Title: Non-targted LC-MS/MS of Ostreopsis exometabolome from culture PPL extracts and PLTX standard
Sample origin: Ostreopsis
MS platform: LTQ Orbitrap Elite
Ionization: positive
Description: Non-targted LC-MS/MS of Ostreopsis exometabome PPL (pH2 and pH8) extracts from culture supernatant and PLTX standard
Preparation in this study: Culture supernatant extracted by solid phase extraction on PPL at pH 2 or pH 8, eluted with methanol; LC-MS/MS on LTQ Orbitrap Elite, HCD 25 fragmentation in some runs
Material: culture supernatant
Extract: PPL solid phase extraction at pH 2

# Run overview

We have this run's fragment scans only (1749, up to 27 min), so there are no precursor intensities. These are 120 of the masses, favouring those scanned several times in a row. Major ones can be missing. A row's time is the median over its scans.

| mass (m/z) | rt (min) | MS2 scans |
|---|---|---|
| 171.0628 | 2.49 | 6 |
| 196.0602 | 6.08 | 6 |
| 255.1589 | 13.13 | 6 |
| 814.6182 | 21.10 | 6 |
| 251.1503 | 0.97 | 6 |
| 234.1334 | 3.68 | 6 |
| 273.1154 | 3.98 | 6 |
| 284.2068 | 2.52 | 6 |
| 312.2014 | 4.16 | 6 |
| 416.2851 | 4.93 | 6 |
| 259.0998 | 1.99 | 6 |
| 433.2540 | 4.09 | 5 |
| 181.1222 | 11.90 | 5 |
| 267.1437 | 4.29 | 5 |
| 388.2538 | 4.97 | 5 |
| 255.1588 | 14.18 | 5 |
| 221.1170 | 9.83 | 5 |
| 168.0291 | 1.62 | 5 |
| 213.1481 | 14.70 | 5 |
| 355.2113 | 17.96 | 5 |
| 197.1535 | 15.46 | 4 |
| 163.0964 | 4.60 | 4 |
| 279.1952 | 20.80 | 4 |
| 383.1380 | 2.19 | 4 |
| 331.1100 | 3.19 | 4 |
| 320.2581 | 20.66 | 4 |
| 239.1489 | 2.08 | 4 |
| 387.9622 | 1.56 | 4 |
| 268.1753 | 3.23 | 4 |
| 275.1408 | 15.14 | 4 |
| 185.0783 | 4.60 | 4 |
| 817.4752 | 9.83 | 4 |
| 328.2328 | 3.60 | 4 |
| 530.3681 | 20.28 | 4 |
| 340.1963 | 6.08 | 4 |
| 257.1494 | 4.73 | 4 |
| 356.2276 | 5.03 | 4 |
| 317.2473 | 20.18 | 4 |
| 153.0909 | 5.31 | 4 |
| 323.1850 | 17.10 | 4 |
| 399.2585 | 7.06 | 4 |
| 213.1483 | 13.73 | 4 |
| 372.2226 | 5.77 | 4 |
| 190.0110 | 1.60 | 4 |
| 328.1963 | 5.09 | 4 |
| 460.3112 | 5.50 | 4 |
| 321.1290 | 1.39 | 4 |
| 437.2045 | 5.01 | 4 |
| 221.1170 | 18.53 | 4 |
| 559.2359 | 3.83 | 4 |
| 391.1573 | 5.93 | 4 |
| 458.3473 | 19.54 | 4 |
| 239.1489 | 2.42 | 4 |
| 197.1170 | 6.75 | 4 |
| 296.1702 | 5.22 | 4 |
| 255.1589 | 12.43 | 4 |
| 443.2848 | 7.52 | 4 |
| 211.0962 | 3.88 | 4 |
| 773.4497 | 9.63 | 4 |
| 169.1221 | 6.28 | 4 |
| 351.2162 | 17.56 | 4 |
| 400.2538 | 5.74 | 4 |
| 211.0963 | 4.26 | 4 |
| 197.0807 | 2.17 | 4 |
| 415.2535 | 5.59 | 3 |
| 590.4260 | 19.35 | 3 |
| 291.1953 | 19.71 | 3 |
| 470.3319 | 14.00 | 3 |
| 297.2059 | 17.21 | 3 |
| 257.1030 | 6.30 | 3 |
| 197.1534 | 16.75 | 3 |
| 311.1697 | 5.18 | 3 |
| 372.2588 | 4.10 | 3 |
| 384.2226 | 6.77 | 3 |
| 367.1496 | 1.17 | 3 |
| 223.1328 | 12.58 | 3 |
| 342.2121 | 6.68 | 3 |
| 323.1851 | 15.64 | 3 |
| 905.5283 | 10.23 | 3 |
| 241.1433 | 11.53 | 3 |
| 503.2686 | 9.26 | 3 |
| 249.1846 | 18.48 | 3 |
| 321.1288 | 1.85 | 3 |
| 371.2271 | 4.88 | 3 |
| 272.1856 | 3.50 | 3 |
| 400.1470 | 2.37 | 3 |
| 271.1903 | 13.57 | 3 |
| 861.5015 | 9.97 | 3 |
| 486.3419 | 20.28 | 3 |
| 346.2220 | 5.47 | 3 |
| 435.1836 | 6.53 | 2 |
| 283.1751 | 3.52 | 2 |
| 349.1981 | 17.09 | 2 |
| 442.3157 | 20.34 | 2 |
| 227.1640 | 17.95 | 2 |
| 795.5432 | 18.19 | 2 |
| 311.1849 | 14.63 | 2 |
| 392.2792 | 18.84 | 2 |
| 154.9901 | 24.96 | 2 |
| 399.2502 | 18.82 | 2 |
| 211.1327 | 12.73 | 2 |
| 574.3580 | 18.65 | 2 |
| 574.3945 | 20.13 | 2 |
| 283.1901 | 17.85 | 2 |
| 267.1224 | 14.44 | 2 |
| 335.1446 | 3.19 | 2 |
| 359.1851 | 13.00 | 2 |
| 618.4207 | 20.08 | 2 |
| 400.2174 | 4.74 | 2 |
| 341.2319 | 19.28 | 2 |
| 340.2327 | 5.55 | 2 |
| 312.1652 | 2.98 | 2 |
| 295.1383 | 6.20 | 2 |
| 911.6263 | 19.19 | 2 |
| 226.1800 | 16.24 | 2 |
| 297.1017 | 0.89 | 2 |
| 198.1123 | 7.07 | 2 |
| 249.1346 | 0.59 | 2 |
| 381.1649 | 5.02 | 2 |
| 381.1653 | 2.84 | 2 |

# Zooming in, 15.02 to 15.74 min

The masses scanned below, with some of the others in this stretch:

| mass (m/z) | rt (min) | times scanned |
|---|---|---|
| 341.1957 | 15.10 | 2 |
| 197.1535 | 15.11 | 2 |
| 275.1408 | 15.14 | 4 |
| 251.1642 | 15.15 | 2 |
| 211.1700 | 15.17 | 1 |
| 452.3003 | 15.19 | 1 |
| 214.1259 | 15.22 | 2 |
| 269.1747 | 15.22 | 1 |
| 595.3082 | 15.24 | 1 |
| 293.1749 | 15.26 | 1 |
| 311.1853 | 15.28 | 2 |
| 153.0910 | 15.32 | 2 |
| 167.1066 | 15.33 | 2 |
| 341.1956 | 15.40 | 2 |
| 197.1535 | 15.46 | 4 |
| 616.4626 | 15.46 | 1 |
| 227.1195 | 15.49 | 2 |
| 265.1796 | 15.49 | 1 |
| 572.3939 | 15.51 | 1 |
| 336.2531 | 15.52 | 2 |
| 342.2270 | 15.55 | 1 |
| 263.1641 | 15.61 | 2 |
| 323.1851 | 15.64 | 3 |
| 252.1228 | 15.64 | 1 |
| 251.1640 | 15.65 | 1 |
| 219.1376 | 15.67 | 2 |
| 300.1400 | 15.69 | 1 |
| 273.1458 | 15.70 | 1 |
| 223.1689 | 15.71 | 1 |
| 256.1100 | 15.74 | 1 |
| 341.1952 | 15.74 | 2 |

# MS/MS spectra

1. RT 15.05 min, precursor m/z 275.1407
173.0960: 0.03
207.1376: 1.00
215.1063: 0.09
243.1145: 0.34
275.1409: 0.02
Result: Neutral losses: CH4O to 243.1145. Ranked ion formulas (unconfirmed): C15H24KO2+ 0.12.

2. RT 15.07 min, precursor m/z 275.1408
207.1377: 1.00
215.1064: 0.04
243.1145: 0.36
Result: Neutral losses: CH4O to 243.1145. Ranked ion formulas (unconfirmed): C15H24KO2+ 0.12.

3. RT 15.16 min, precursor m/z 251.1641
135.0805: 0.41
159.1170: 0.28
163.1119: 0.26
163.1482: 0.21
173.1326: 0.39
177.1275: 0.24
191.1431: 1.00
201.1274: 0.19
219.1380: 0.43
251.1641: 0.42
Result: The ion is C15H23O3+. Confidence 1.00.
Assigned peaks: 251.1641 C15H23O3+ precursor; 219.1380 C14H19O2+ loss of CH4O; 201.1274 C14H17O+; 191.1431 C13H19O+ loss of C2H4O2; 177.1275 C12H17O+ loss of C3H6O2; 173.1326 C13H17+ loss of C2H6O3; 163.1482 C12H19+ loss of C3H4O3; 163.1119 C11H15O+ loss of C4H8O2; 159.1170 C12H15+ loss of C3H8O3; 135.0805 C9H11O+

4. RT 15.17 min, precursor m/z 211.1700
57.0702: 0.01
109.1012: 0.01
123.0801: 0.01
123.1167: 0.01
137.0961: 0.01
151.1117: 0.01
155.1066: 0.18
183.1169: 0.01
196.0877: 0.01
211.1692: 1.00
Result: C13H23O2+; most likely C13H22O2 as [M+H]+. No structure assigned. Confidence 0.73.
Assigned peaks: 211.1692 C13H23O2+ precursor; 155.1066 C9H15O2+ loss of C4H8; 137.0961 C9H13O+ loss of C4H10O; 123.1167 C9H15+ loss of C4H8O2

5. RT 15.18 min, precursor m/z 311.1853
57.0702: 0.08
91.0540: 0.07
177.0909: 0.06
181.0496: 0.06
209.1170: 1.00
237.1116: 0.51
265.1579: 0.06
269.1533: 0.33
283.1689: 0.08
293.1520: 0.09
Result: Best ion formula, uncertain: C17H27O5+. Confidence 0.84.
Assigned peaks: 237.1116 C13H17O4+ loss of C4H10O; 209.1170 C12H17O3+; 181.0496 C9H9O4+; 177.0909 C11H13O2+; 91.0540 C7H7+; 57.0702 C4H9+
Structure candidates for C17H26O5 [M+H]+, most likely first: COCCCOc1cc(CC(C(=O)O)C(C)C)ccc1OC 0.12; none of these 0.88

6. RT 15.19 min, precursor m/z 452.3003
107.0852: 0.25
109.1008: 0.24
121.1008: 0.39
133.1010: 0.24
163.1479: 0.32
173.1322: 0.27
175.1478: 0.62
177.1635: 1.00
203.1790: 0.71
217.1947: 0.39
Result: The ion is C25H42NO6+. Confidence 1.00.
Assigned peaks: 217.1947 C16H25+; 203.1790 C15H23+; 177.1635 C13H21+; 175.1478 C13H19+; 173.1322 C13H17+; 163.1479 C12H19+; 133.1010 C10H13+; 121.1008 C9H13+; 109.1008 C8H13+; 107.0852 C8H11+

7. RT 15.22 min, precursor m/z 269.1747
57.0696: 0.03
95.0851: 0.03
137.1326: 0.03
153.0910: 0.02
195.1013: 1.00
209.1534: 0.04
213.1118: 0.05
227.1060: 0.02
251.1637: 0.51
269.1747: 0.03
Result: C15H25O4+; most likely C15H24O4 as [M+H]+. No structure assigned. Confidence 0.96.
Assigned peaks: 269.1747 C15H25O4+ precursor; 251.1637 C15H23O3+ loss of H2O; 213.1118 C11H17O4+ loss of C4H8; 209.1534 C13H21O2+ loss of C2H4O2; 195.1013 C11H15O3+ loss of C4H10O

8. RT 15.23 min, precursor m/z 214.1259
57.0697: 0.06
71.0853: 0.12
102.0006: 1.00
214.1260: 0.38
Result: C11H19NOS, seen as [M+H]+; assigned to Octhilinone, CCCCCCCCn1sccc1=O. Confidence 0.97.
Assigned peaks: 214.1260 C11H20NOS+ precursor; 102.0006 C3H4NOS+; 71.0853 C5H11+; 57.0697 C4H9+
Structure candidates for C11H19NOS [M+H]+, most likely first: Octhilinone, CCCCCCCCn1sccc1=O 0.97; none of these 0.03

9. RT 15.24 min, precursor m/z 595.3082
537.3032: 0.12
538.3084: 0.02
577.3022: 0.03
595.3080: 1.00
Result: C29H48NaO11+; most likely C29H48O11 as [M+Na]+. No structure assigned. Confidence 0.85.

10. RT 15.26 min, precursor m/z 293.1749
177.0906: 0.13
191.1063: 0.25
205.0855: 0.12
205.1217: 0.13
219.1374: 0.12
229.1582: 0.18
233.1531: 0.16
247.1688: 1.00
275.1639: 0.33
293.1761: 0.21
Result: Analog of Terrecyclic Acid (C=C1C(=O)CC2C3CCC(C(=O)O)C12CC3(C)C); mass difference +44.0262, +C2H4O. Ion C17H25O4+, neutral C17H24O4. Treat the relationship as a lead only.
Assigned peaks: 293.1761 C17H25O4+ precursor; 275.1639 C17H23O3+ loss of H2O; 247.1688 C16H23O2+ loss of CH2O2; 233.1531 C15H21O2+ loss of C2H4O2; 229.1582 C16H21O+ loss of CH2O2 + H2O; 219.1374 C14H19O2+ loss of C3H6O2; 205.1217 C13H17O2+ loss of C4H8O2; 191.1063 C12H15O2+; 177.0906 C11H13O2+

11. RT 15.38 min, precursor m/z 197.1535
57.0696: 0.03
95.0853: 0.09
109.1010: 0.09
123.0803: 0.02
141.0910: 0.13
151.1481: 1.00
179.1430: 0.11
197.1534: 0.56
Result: C12H21O2+; most likely C12H20O2 as [M+H]+. No structure assigned. Confidence 0.96.
Assigned peaks: 197.1534 C12H21O2+ precursor; 179.1430 C12H19O+ loss of H2O; 151.1481 C11H19+ loss of CH2O2; 141.0910 C8H13O2+ loss of C4H8; 109.1010 C8H13+ loss of C4H8O2; 95.0853 C7H11+

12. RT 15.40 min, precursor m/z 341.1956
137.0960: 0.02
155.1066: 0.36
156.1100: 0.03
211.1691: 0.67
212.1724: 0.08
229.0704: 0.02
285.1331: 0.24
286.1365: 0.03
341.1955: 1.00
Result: Best ion formula, uncertain: C18H29O6+. This ion alone may not settle the call. Confidence 0.87.
Assigned peaks: 341.1955 C18H29O6+ precursor; 285.1331 C14H21O6+ loss of C4H8; 211.1691 C13H23O2+; 155.1066 C9H15O2+

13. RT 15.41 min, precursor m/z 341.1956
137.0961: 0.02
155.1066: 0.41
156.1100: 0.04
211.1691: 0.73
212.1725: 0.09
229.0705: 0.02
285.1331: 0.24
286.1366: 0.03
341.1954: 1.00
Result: The ion is C18H29O6+. This ion alone may not settle the call. Confidence 0.90.
Assigned peaks: 341.1954 C18H29O6+ precursor; 285.1331 C14H21O6+ loss of C4H8; 211.1691 C13H23O2+; 155.1066 C9H15O2+

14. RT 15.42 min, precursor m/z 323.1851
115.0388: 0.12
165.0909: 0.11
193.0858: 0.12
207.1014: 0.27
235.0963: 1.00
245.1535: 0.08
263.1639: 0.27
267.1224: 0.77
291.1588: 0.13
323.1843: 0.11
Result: C18H27O5+; most likely C18H26O5 as [M+H]+. No structure assigned. Confidence 0.85.
Assigned peaks: 323.1843 C18H27O5+ precursor; 291.1588 C17H23O4+ loss of CH4O; 267.1224 C14H19O5+ loss of C4H8; 263.1639 C16H23O3+ loss of C2H4O2; 245.1535 C16H21O2+ loss of C2H6O3; 235.0963 C13H15O4+ loss of C5H12O; 207.1014 C12H15O3+; 193.0858 C11H13O3+; 165.0909 C10H13O2+; 115.0388 C5H7O3+

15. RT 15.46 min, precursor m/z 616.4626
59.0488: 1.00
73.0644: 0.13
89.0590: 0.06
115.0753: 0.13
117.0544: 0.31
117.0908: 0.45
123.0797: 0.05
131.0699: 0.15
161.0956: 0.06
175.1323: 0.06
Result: Likely PPG (10), CC(O)COC(C)COC(C)COC(C)COC(C)COC(C)COC(C)COC(C)COC(C)COC(C)CO (C30H62O11, [M+NH4]+). Confidence 0.77. Likely class: Organooxygen compounds.
Assigned peaks: 175.1323 C9H19O3+; 161.0956 C11H13O+; 131.0699 C6H11O3+; 123.0797 C8H11O+; 117.0908 C6H13O2+; 117.0544 C5H9O3+; 115.0753 C6H11O2+; 89.0590 C4H9O2+; 73.0644 C4H9O+; 59.0488 C3H7O+
Structure candidates for C30H62O11 [M+NH4]+, most likely first: PPG (10), CC(O)COC(C)COC(C)COC(C)COC(C)COC(C)COC(C)COC(C)COC(C)COC(C)CO 0.77; CC(O)COC(C)COC(C)COC(C)COC(C)COCC(C)OCC(C)OCC(C)OCC(C)OCC(C)O 0.06; none of these 0.17

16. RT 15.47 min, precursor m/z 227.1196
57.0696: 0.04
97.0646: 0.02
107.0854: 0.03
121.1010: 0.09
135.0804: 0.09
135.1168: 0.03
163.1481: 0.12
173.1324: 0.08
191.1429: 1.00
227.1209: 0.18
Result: C13H20ClO+; most likely C13H19ClO as [M+H]+. No structure assigned. Confidence 0.95.
Assigned peaks: 227.1209 C13H20ClO+ precursor; 191.1429 C13H19O+ loss of HCl; 173.1324 C13H17+; 163.1481 C12H19+ loss of CHClO; 135.0804 C9H11O+ loss of C4H9Cl; 121.1010 C9H13+; 57.0696 C4H9+

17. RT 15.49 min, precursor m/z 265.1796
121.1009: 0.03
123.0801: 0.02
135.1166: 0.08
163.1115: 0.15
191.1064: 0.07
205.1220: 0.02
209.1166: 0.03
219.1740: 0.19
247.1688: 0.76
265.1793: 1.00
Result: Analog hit: Valerenic acid | CC(=CC1CCC(C)C2CCC(C)=C12)C(=O)O | [M+H]+ | delta +30.0106 | +CH2O. Ion C16H25O3+, neutral C16H24O3. Treat the relationship as a lead only.
Assigned peaks: 265.1793 C16H25O3+ precursor; 247.1688 C16H23O2+ loss of H2O; 219.1740 C15H23O+ loss of CH2O2; 209.1166 C12H17O3+ loss of C4H8; 205.1220 C13H17O2+ loss of C3H8O; 191.1064 C12H15O2+ loss of C4H10O; 163.1115 C11H15O+; 135.1166 C10H15+; 123.0801 C8H11O+; 121.1009 C9H13+

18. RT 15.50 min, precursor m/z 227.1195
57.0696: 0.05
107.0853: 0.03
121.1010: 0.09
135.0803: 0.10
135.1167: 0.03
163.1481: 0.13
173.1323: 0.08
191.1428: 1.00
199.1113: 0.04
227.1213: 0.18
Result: C13H20ClO+; most likely C13H19ClO as [M+H]+. No structure assigned. Confidence 0.95.
Assigned peaks: 227.1213 C13H20ClO+ precursor; 191.1428 C13H19O+ loss of HCl; 173.1323 C13H17+; 163.1481 C12H19+ loss of CHClO; 135.0803 C9H11O+ loss of C4H9Cl; 121.1010 C9H13+; 57.0696 C4H9+

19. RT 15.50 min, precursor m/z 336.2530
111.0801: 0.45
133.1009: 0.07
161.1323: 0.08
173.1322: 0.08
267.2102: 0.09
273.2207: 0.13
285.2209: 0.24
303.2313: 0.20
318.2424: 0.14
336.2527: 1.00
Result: The ion is C20H34NO3+. Confidence 1.00.
Assigned peaks: 336.2527 C20H34NO3+ precursor; 318.2424 C20H32NO2+ loss of H2O; 273.2207 C19H29O+ loss of CH5NO2; 173.1322 C13H17+; 161.1323 C12H17+; 133.1009 C10H13+; 111.0801 C7H11O+

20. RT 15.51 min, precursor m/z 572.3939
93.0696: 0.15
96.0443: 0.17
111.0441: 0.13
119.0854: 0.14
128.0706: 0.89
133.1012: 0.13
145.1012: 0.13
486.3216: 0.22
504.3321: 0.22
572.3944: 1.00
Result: The ion is C34H54NO6+. Confidence 0.99.
Assigned peaks: 572.3944 C34H54NO6+ precursor; 504.3321 C29H46NO6+ loss of C5H8; 486.3216 C29H44NO5+ loss of C5H10O; 145.1012 C11H13+; 133.1012 C10H13+; 128.0706 C6H10NO2+; 119.0854 C9H11+; 111.0441 C6H7O2+; 96.0443 C5H6NO+; 93.0696 C7H9+

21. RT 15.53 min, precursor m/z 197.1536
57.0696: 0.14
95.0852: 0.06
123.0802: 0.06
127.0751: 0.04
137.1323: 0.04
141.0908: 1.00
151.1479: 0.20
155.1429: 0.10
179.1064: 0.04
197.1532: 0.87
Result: The ion is C12H21O2+. Confidence 0.99.
Assigned peaks: 197.1532 C12H21O2+ precursor; 155.1429 C10H19O+ loss of C2H2O; 151.1479 C11H19+ loss of CH2O2; 141.0908 C8H13O2+ loss of C4H8; 137.1323 C10H17+ loss of C2H4O2; 127.0751 C7H11O2+ loss of C5H10; 123.0802 C8H11O+ loss of C4H10O; 95.0852 C7H11+; 57.0696 C4H9+

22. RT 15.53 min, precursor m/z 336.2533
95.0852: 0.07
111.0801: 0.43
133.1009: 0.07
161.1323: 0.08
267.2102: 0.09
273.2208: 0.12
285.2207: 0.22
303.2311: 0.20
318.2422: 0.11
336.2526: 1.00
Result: The ion is C20H34NO3+. Confidence 1.00.
Assigned peaks: 336.2526 C20H34NO3+ precursor; 318.2422 C20H32NO2+ loss of H2O; 273.2208 C19H29O+ loss of CH5NO2; 161.1323 C12H17+; 133.1009 C10H13+; 111.0801 C7H11O+; 95.0852 C7H11+

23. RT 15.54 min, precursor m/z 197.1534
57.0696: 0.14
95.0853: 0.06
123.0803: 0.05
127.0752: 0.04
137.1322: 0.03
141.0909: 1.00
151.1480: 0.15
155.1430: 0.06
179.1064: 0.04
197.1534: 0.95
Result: The ion is C12H21O2+. Confidence 0.99.
Assigned peaks: 197.1534 C12H21O2+ precursor; 155.1430 C10H19O+ loss of C2H2O; 151.1480 C11H19+ loss of CH2O2; 141.0909 C8H13O2+ loss of C4H8; 123.0803 C8H11O+ loss of C4H10O; 95.0853 C7H11+; 57.0696 C4H9+

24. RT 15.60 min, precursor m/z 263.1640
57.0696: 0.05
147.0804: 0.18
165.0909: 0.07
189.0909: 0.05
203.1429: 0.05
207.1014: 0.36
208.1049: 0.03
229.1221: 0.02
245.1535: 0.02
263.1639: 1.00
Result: The ion is C16H23O3+. Confidence 1.00.
Assigned peaks: 263.1639 C16H23O3+ precursor; 245.1535 C16H21O2+ loss of H2O; 229.1221 C15H17O2+; 207.1014 C12H15O3+ loss of C4H8; 203.1429 C14H19O+ loss of C2H4O2; 189.0909 C12H13O2+ loss of C4H10O; 165.0909 C10H13O2+ loss of C6H10O; 147.0804 C10H11O+; 57.0696 C4H9+

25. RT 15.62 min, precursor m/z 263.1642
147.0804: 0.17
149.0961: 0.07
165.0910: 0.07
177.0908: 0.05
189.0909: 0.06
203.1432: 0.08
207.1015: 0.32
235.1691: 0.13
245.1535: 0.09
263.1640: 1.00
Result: The ion is C16H23O3+. Confidence 1.00.
Assigned peaks: 263.1640 C16H23O3+ precursor; 245.1535 C16H21O2+ loss of H2O; 235.1691 C15H23O2+ loss of CO; 207.1015 C12H15O3+ loss of C4H8; 203.1432 C14H19O+ loss of C2H4O2; 189.0909 C12H13O2+ loss of C4H10O; 177.0908 C11H13O2+ loss of C5H10O; 165.0910 C10H13O2+ loss of C6H10O; 149.0961 C10H13O+; 147.0804 C10H11O+

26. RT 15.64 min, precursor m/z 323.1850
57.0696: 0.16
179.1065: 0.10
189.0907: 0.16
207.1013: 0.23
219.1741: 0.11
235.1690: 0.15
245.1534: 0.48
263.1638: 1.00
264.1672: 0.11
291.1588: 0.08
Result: The ion is C18H27O5+. Confidence 1.00.
Assigned peaks: 291.1588 C17H23O4+ loss of CH4O; 263.1638 C16H23O3+ loss of C2H4O2; 245.1534 C16H21O2+ loss of C2H6O3; 235.1690 C15H23O2+ loss of C3H4O3; 219.1741 C15H23O+; 207.1013 C12H15O3+; 189.0907 C12H13O2+; 179.1065 C11H15O2+; 57.0696 C4H9+

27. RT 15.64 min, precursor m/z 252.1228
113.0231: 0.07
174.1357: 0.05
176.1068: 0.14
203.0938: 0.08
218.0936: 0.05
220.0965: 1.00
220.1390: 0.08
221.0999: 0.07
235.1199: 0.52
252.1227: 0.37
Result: C13H18NO4+; most likely C13H17NO4 as [M+H]+. No structure assigned. Confidence 0.95.
Assigned peaks: 252.1227 C13H18NO4+ precursor; 235.1199 C13H17NO3+•; 220.0965 C12H14NO3+ loss of CH4O; 176.1068 C11H14NO+ loss of C2H4O3; 113.0231 C5H5O3+

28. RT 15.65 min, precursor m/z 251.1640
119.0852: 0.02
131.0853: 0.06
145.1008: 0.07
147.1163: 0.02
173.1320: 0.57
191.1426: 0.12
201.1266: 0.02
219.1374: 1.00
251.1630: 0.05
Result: C15H23O3+; most likely C15H22O3 as [M+H]+. No structure assigned. Confidence 0.96.
Assigned peaks: 251.1630 C15H23O3+ precursor; 219.1374 C14H19O2+ loss of CH4O; 191.1426 C13H19O+ loss of C2H4O2; 173.1320 C13H17+ loss of C2H6O3; 145.1008 C11H13+; 131.0853 C10H11+
Structure candidates for C15H22O3 [M+H]+, most likely first: C=C1C2CCC(C)(C)C1CCC(=O)C2C(=O)OC 0.06; 3-(2-adamantyl)-2-(methoxymethyl)prop-2-enoic acid, COCC(=CC1C2CC3CC(C2)CC1C3)C(=O)O 0.04; none of these 0.90

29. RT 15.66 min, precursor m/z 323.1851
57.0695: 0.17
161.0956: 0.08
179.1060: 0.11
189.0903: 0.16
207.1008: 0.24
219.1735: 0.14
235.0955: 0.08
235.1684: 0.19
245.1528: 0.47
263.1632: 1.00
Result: C18H27O5+; most likely C18H26O5 as [M+H]+. No structure assigned. Confidence 0.95.
Assigned peaks: 263.1632 C16H23O3+ loss of C2H4O2; 245.1528 C16H21O2+ loss of C2H6O3; 235.1684 C15H23O2+ loss of C3H4O3; 235.0955 C13H15O4+ loss of C5H12O; 219.1735 C15H23O+; 207.1008 C12H15O3+; 189.0903 C12H13O2+; 179.1060 C11H15O2+; 161.0956 C11H13O+; 57.0695 C4H9+

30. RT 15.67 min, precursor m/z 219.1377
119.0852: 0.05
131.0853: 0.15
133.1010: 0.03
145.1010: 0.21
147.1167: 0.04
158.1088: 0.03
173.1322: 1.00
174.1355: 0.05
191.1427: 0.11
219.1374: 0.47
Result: The ion is C14H19O2+. Confidence 1.00.
Assigned peaks: 219.1374 C14H19O2+ precursor; 191.1427 C13H19O+ loss of CO; 173.1322 C13H17+ loss of CH2O2; 145.1010 C11H13+ loss of C3H6O2; 131.0853 C10H11+ loss of C4H8O2; 119.0852 C9H11+

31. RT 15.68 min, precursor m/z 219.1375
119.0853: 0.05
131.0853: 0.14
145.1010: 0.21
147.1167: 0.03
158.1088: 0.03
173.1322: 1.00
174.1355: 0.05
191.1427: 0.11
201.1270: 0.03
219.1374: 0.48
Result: The ion is C14H19O2+. Confidence 1.00.
Assigned peaks: 219.1374 C14H19O2+ precursor; 191.1427 C13H19O+ loss of CO; 173.1322 C13H17+ loss of CH2O2; 145.1010 C11H13+ loss of C3H6O2; 131.0853 C10H11+ loss of C4H8O2; 119.0853 C9H11+

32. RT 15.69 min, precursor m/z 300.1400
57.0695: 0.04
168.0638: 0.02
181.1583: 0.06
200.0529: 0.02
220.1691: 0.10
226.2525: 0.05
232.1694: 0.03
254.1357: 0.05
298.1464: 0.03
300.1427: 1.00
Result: By mass alone: 57.0695 C4H9+.

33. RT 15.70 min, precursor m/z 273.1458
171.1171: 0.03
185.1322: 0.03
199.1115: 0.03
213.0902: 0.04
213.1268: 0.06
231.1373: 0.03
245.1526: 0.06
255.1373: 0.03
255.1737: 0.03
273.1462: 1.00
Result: C15H22NaO3+; most likely C15H22O3 as [M+Na]+. No structure assigned. This ion alone may not settle the call. Confidence 0.89.
Assigned peaks: 273.1462 C15H22NaO3+ precursor; 231.1373 C15H19O2+; 213.1268 C15H17O+; 199.1115 C14H15O+; 185.1322 C14H17+; 171.1171 C13H15+

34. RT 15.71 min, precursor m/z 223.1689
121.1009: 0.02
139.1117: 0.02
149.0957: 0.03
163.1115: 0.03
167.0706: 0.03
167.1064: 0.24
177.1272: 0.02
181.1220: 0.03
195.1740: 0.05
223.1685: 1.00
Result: C14H23O2+; most likely C14H22O2 as [M+H]+. No structure assigned. Confidence 0.82.
Assigned peaks: 223.1685 C14H23O2+ precursor; 195.1740 C13H23O+ loss of CO; 181.1220 C11H17O2+ loss of C3H6; 177.1272 C12H17O+ loss of C2H6O; 167.1064 C10H15O2+ loss of C4H8; 163.1115 C11H15O+ loss of C3H8O; 149.0957 C10H13O+ loss of C4H10O; 139.1117 C9H15O+ loss of C5H8O; 121.1009 C9H13+

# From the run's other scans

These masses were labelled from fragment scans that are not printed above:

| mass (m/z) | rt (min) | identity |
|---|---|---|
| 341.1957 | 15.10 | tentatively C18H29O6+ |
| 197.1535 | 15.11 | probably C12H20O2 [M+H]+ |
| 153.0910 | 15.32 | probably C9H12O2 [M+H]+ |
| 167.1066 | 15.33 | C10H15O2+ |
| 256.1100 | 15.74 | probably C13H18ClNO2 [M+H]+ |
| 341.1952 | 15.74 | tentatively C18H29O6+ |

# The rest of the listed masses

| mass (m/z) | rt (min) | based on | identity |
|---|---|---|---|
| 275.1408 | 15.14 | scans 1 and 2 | no label |
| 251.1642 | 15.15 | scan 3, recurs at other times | C15H23O3+ (perhaps background, or a peak's tail) |
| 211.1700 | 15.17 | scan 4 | probably C13H22O2 [M+H]+ |
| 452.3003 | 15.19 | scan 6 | C25H42NO6+ |
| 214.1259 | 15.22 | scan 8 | Octhilinone, C11H19NOS [M+H]+, usually a lab contaminant |
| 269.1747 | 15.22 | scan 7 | probably C15H24O4 [M+H]+ |
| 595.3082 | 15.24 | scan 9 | probably C29H48O11 [M+Na]+ |
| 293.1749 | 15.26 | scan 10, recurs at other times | C17H25O4+ (perhaps background, or a peak's tail) |
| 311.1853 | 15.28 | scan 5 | tentatively C17H27O5+ |
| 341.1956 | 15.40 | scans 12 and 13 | tentatively C18H29O6+ |
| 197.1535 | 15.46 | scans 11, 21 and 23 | probably C12H20O2 [M+H]+ |
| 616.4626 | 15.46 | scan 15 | likely PPG (10), C30H62O11 [M+NH4]+, usually a lab contaminant |
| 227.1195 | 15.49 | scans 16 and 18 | probably C13H19ClO [M+H]+ |
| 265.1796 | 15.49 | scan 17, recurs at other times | probably C16H24O3 [M+H]+ (perhaps background, or a peak's tail) |
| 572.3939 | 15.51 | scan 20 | C34H54NO6+ |
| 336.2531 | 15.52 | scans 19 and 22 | C20H34NO3+ |
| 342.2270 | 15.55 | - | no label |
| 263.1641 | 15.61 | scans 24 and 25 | C16H23O3+ |
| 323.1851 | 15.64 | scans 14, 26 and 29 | probably C18H26O5 [M+H]+ |
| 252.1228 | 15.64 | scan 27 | probably C13H17NO4 [M+H]+ |
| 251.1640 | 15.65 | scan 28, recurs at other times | probably C15H22O3 [M+H]+ (perhaps background, or a peak's tail) |
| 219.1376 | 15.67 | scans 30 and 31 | C14H19O2+ |
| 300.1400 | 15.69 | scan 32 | no label |
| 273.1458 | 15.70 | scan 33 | probably C15H22O3 [M+Na]+ |
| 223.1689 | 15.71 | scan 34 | probably C14H22O2 [M+H]+ |